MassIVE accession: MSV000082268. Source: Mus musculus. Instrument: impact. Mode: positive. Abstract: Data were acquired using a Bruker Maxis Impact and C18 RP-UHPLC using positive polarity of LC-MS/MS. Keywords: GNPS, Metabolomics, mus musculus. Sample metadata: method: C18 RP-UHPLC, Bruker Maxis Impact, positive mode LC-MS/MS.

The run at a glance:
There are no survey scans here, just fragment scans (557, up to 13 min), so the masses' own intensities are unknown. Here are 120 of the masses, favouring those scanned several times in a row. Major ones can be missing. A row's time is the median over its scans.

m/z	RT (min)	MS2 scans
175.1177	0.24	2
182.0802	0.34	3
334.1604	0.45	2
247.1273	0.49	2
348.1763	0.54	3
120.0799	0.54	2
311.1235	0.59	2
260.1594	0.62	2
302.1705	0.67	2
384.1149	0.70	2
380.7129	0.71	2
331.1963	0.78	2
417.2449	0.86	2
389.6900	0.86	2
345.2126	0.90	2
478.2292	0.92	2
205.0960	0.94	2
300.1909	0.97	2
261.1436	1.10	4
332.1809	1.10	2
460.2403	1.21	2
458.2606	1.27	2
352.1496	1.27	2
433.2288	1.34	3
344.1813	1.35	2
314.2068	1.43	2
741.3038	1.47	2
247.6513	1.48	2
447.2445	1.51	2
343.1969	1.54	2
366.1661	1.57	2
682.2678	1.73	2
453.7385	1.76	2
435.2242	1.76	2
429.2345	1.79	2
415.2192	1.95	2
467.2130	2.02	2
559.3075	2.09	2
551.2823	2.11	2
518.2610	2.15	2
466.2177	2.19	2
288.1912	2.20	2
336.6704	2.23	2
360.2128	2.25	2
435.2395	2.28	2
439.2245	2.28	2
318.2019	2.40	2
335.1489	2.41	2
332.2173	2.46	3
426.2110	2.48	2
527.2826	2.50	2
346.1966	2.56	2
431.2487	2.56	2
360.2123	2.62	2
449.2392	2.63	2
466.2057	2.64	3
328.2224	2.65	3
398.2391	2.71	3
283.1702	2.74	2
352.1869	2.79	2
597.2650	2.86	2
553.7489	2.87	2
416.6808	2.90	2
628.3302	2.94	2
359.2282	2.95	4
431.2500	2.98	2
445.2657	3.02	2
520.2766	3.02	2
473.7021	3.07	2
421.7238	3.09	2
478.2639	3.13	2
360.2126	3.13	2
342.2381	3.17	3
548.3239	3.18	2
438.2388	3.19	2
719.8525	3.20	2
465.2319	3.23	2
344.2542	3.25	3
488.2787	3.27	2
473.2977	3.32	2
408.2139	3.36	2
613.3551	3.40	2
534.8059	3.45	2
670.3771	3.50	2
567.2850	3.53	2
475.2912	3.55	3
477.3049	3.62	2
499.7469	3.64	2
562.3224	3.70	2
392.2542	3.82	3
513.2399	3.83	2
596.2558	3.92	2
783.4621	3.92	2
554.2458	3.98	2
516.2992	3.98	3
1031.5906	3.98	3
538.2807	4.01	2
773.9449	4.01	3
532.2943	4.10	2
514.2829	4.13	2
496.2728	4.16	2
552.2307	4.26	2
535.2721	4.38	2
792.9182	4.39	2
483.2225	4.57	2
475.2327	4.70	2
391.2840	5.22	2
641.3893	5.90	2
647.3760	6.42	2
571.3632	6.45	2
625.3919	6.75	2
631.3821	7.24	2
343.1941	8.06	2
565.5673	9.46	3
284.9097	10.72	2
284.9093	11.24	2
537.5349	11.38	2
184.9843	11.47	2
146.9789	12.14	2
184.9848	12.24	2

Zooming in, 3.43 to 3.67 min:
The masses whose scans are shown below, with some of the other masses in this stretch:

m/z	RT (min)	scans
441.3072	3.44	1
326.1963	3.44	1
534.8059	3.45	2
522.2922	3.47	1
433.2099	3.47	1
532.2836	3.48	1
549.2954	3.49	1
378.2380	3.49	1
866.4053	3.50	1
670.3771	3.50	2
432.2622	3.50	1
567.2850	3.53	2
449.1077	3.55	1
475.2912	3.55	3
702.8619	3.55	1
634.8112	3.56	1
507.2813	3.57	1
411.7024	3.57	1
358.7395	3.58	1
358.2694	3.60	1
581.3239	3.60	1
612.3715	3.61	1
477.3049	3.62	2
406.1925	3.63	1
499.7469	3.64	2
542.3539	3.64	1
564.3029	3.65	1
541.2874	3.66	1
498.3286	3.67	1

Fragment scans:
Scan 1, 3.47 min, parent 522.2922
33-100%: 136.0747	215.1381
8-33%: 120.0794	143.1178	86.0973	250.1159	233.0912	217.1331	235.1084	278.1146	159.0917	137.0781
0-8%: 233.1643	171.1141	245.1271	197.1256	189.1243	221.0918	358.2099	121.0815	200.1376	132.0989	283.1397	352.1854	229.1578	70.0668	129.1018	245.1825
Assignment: Ion formula probably C25H40N5O7+.
Peaks:
- 358.2099: C20H28N3O3+
- 352.1854: C17H26N3O5+
- 250.1159: C12H16N3O3+
- 245.1271: C14H17N2O2+
- 233.1643: C14H21N2O+
- 233.0912: C12H13N2O3+
- 229.1578: C16H21O+
- 221.0918: C11H13N2O3+
- 217.1331: C13H17N2O+
- 215.1381: C10H19N2O3+
- 200.1376: C9H18N3O2+
- 143.1178: C7H15N2O+
- 136.0747: C8H10NO+
- 129.1018: C6H13N2O+

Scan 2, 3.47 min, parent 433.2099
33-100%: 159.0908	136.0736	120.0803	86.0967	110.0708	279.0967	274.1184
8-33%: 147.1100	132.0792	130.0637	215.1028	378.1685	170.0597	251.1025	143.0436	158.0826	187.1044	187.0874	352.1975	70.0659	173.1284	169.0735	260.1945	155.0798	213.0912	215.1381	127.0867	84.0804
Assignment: Small ions: 159.0908 C10H11N2+, 143.0436 C5H7N2O3+, 132.0792 C9H10N+, 130.0637 C9H8N+, 86.0967 C5H12N+, 84.0804 C5H10N+.

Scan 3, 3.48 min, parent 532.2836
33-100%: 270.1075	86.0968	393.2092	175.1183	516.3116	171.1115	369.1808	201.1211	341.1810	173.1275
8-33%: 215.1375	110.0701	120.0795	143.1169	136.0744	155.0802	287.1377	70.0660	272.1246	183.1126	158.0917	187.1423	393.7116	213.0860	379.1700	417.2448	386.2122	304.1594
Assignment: Small ions: 173.1275 C8H17N2O2+, 110.0701 C5H8N3+.

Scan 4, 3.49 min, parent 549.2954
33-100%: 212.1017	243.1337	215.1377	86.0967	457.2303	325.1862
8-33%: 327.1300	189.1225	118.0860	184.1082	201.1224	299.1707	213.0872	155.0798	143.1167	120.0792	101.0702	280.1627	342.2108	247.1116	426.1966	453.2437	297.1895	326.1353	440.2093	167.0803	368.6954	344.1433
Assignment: Small ions: 118.0860 C5H12NO2+, 101.0702 C4H9N2O+, 86.0967 C5H12N+.

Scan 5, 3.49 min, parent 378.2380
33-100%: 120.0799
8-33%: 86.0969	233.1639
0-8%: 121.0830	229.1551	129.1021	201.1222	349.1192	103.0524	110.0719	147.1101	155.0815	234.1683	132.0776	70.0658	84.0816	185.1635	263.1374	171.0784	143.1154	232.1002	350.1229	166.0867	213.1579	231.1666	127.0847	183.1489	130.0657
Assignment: Tentatively Phe-Leu-Val, CC(C)CC(NC(=O)C(N)Cc1ccccc1)C(=O)NC(C(=O)O)C(C)C or a related isomer (C20H31N3O4, [M+H]+).
Peaks:
- 233.1639: C14H21N2O+
- 129.1021: C6H13N2O+
- 86.0969: C5H12N+

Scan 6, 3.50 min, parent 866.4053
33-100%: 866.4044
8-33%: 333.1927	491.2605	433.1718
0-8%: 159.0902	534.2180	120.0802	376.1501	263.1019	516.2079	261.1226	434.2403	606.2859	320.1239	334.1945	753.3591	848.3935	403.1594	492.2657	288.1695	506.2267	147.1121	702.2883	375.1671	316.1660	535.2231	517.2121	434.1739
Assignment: Neutral losses: H2O to 848.3935. Small ions: 159.0902 C10H11N2+, 147.1121 C6H15N2O2+.

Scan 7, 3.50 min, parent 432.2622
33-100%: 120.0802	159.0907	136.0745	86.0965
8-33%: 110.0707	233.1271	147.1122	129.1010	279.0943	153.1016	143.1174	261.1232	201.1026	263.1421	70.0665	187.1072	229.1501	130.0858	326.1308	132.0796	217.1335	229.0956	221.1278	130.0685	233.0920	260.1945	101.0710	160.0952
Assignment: Small ions: 159.0907 C10H11N2+, 153.1016 C8H13N2O+, 143.1174 C7H15N2O+, 132.0796 C9H10N+, 130.0858 C6H12NO2+, 101.0710 C4H9N2O+, 86.0965 C5H12N+.

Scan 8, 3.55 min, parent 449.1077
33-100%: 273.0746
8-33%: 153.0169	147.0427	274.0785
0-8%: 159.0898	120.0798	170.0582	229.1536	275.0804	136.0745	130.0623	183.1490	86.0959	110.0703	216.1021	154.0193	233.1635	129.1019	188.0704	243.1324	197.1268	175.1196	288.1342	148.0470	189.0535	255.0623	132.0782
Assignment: Ion formula C21H21O11+; adduct and structure open. Class: Flavonoids. A better scan would help confirm this.
Peaks:
- 273.0746: C15H13O5+
- 153.0169: C7H5O4+
- 147.0427: C9H7O2+

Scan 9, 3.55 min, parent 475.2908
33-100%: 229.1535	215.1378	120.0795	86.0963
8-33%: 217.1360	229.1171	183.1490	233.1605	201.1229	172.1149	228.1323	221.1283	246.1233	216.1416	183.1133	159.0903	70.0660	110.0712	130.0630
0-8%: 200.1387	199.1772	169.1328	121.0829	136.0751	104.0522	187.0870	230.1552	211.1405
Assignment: C25H39N4O5+; most likely C25H38N4O5 as [M+H]+. No structure assigned.
Peaks:
- 229.1535: C11H21N2O3+
- 229.1171: C10H17N2O4+
- 228.1323: C10H18N3O3+
- 215.1378: C10H19N2O3+
- 201.1229: C9H17N2O3+
- 200.1387: C9H18N3O2+
- 183.1490: C10H19N2O+
- 169.1328: C9H17N2O+
- 159.0903: C10H11N2+
- 136.0751: C8H10NO+
- 110.0712: C5H8N3+
- 86.0963: C5H12N+

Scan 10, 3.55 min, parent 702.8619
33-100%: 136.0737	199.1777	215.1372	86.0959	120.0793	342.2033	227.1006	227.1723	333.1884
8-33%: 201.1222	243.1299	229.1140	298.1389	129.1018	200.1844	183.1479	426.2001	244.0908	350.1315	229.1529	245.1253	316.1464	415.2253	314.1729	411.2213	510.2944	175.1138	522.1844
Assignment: Small ions: 129.1018 C6H13N2O+, 86.0959 C5H12N+.

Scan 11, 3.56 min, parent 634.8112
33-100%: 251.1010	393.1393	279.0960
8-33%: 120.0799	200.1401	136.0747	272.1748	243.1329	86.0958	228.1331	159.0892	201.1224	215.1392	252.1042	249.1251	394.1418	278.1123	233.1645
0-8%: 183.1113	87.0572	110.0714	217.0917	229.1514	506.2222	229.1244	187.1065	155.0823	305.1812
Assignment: Small ions: 86.0958 C5H12N+.

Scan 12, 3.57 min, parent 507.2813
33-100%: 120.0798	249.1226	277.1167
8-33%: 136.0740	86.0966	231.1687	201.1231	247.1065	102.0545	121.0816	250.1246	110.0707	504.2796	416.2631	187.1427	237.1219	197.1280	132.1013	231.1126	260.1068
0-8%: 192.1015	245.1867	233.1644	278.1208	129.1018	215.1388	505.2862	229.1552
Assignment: C25H39N4O7+; most likely C25H38N4O7 as [M+H]+. No structure assigned.
Peaks:
- 277.1167: C14H17N2O4+
- 249.1226: C13H17N2O3+
- 247.1065: C13H15N2O3+
- 237.1219: C12H17N2O3+
- 233.1644: C14H21N2O+
- 231.1687: C11H23N2O3+
- 215.1388: C10H19N2O3+
- 201.1231: C9H17N2O3+
- 197.1280: C10H17N2O2+
- 192.1015: C11H14NO2+
- 187.1427: C9H19N2O2+
- 136.0740: C8H10NO+
- 132.1013: C6H14NO2+
- 129.1018: C6H13N2O+
- 110.0707: C5H8N3+
- 102.0545: C4H8NO2+
- 86.0966: C5H12N+
Candidates for C25H38N4O7 [M+H]+, with the chance of each:
- 5% CC(C)CC(NC(=O)C(NC(=O)C(CCC(=O)O)NC(=O)C(N)Cc1ccccc1)C(C)C)C(=O)O (in silico)
- 5% CCC(C)C(NC(=O)C(NC(=O)C(CCC(=O)O)NC(=O)C(N)Cc1ccccc1)C(C)C)C(=O)O (in silico)
- 90% not listed

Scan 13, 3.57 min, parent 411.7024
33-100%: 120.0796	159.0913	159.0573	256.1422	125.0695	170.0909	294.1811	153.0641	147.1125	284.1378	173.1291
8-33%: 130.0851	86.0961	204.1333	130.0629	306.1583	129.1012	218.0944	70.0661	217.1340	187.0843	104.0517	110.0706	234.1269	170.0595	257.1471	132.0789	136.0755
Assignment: Small ions: 170.0909 C7H12N3O2+, 136.0755 C8H10NO+, 86.0961 C5H12N+.

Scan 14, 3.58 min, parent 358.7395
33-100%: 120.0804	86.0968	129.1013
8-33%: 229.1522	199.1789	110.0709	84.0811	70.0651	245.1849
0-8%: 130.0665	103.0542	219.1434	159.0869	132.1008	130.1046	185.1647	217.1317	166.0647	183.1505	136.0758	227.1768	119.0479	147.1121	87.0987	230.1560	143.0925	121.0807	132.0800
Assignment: Small ions: 103.0542 C8H7+, 84.0811 C5H10N+, 70.0651 C4H8N+.

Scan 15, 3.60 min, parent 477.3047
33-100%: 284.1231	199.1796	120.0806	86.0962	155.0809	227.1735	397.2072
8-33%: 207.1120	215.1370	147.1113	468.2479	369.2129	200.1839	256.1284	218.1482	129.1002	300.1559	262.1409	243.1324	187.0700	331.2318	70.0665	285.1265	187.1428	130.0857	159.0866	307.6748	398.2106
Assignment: Small ions: 147.1113 C6H15N2O2+, 130.0857 C6H12NO2+, 86.0962 C5H12N+.

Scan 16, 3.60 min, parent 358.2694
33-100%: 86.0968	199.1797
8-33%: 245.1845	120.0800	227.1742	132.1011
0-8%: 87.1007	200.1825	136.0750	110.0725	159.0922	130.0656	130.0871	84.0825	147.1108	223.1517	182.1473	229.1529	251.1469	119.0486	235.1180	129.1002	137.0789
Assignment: C18H36N3O4+; most likely C18H35N3O4 as [M+H]+. No structure assigned.
Peaks:
- 245.1845: C12H25N2O3+
- 227.1742: C12H23N2O2+
- 199.1797: C11H23N2O+
- 136.0750: C8H10NO+
- 132.1011: C6H14NO2+
- 86.0968: C5H12N+
Candidates for C18H35N3O4 [M+H]+, with the chance of each:
- 15% Leu-leu-leu, CC(C)CC(N)C(=O)NC(CC(C)C)C(=O)NC(CC(C)C)C(=O)O
- 4% Ile-Ile-Ile, CCC(C)C(N)C(=O)NC(C(=O)NC(C(=O)O)C(C)CC)C(C)CC
- 81% not listed

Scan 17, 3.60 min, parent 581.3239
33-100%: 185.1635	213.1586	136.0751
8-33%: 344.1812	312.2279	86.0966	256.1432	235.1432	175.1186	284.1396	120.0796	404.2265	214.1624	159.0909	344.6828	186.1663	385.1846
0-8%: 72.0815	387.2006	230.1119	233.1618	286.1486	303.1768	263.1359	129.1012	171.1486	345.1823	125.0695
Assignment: Small ions: 171.1486 C9H19N2O+, 159.0909 C10H11N2+, 136.0751 C8H10NO+, 86.0966 C5H12N+.

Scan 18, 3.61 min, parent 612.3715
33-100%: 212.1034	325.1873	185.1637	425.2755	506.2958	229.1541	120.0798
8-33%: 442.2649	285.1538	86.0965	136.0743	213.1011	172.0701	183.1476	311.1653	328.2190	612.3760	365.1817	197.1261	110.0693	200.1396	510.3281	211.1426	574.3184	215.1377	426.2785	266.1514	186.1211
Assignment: C28H50N7O8+; most likely C28H49N7O8 as [M+H]+. No structure assigned. A better scan would help confirm this.
Peaks:
- 510.3281: C25H44N5O6+
- 506.2958: C25H40N5O6+
- 365.1817: C19H27NO6+•
- 328.2190: C14H28N6O3+•
- 311.1653: C9H23N6O6+
- 266.1514: C18H20NO+
- 229.1541: C11H21N2O3+
- 215.1377: C10H19N2O3+
- 213.1011: C13H13N2O+
- 211.1426: C11H19N2O2+
- 185.1637: C10H21N2O+
- 183.1476: C10H19N2O+
- 172.0701: C6H10N3O3+
- 136.0743: C8H10NO+
- 86.0965: C5H12N+

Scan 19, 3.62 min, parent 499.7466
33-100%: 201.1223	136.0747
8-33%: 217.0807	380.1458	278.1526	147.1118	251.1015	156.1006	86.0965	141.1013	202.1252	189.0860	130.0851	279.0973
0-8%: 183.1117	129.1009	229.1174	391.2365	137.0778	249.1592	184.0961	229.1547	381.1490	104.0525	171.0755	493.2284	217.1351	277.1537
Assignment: Small ions: 147.1118 C6H15N2O2+, 86.0965 C5H12N+.

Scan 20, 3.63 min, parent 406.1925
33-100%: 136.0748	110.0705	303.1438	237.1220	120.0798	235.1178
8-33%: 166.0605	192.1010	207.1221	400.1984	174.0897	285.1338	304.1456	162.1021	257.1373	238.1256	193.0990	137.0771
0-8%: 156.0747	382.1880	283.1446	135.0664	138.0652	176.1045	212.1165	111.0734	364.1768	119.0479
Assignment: Small ions: 138.0652 C6H8N3O+, 136.0748 C8H10NO+, 110.0705 C5H8N3+.

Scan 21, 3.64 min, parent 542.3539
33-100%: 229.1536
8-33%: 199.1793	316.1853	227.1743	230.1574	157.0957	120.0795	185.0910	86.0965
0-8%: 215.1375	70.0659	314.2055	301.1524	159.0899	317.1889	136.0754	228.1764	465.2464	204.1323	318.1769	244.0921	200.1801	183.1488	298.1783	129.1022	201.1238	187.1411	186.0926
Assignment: C26H48N5O7+; most likely C26H47N5O7 as [M+H]+. No structure assigned.
Peaks:
- 316.1853: C14H26N3O5+
- 314.2055: C15H28N3O4+
- 229.1536: C11H21N2O3+
- 227.1743: C12H23N2O2+
- 215.1375: C10H19N2O3+
- 199.1793: C11H23N2O+
- 185.0910: C8H13N2O3+
- 157.0957: C7H13N2O2+
- 86.0965: C5H12N+

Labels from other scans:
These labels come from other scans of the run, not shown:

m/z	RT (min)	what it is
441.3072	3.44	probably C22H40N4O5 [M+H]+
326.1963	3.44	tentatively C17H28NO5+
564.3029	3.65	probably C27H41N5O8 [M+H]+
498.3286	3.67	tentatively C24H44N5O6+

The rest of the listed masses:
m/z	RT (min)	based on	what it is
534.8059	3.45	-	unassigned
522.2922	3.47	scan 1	tentatively C25H40N5O7+
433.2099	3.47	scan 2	unassigned
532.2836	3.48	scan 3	unassigned
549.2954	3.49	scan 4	unassigned
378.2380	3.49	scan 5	tentatively Phe-Leu-Val or an isomer, C20H31N3O4 [M+H]+
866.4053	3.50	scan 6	unassigned
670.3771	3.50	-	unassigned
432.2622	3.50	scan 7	unassigned
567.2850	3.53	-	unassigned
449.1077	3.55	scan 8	probably C21H21O11+
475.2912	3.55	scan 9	probably C25H38N4O5 [M+H]+
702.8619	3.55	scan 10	unassigned
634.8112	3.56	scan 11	unassigned
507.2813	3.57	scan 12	probably C25H38N4O7 [M+H]+
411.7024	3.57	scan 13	unassigned
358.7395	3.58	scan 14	unassigned
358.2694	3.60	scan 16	probably C18H35N3O4 [M+H]+
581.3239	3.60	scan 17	unassigned
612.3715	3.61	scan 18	probably C28H49N7O8 [M+H]+
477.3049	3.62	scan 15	unassigned
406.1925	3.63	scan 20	unassigned
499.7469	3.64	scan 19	unassigned
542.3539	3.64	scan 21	probably C26H47N5O7 [M+H]+
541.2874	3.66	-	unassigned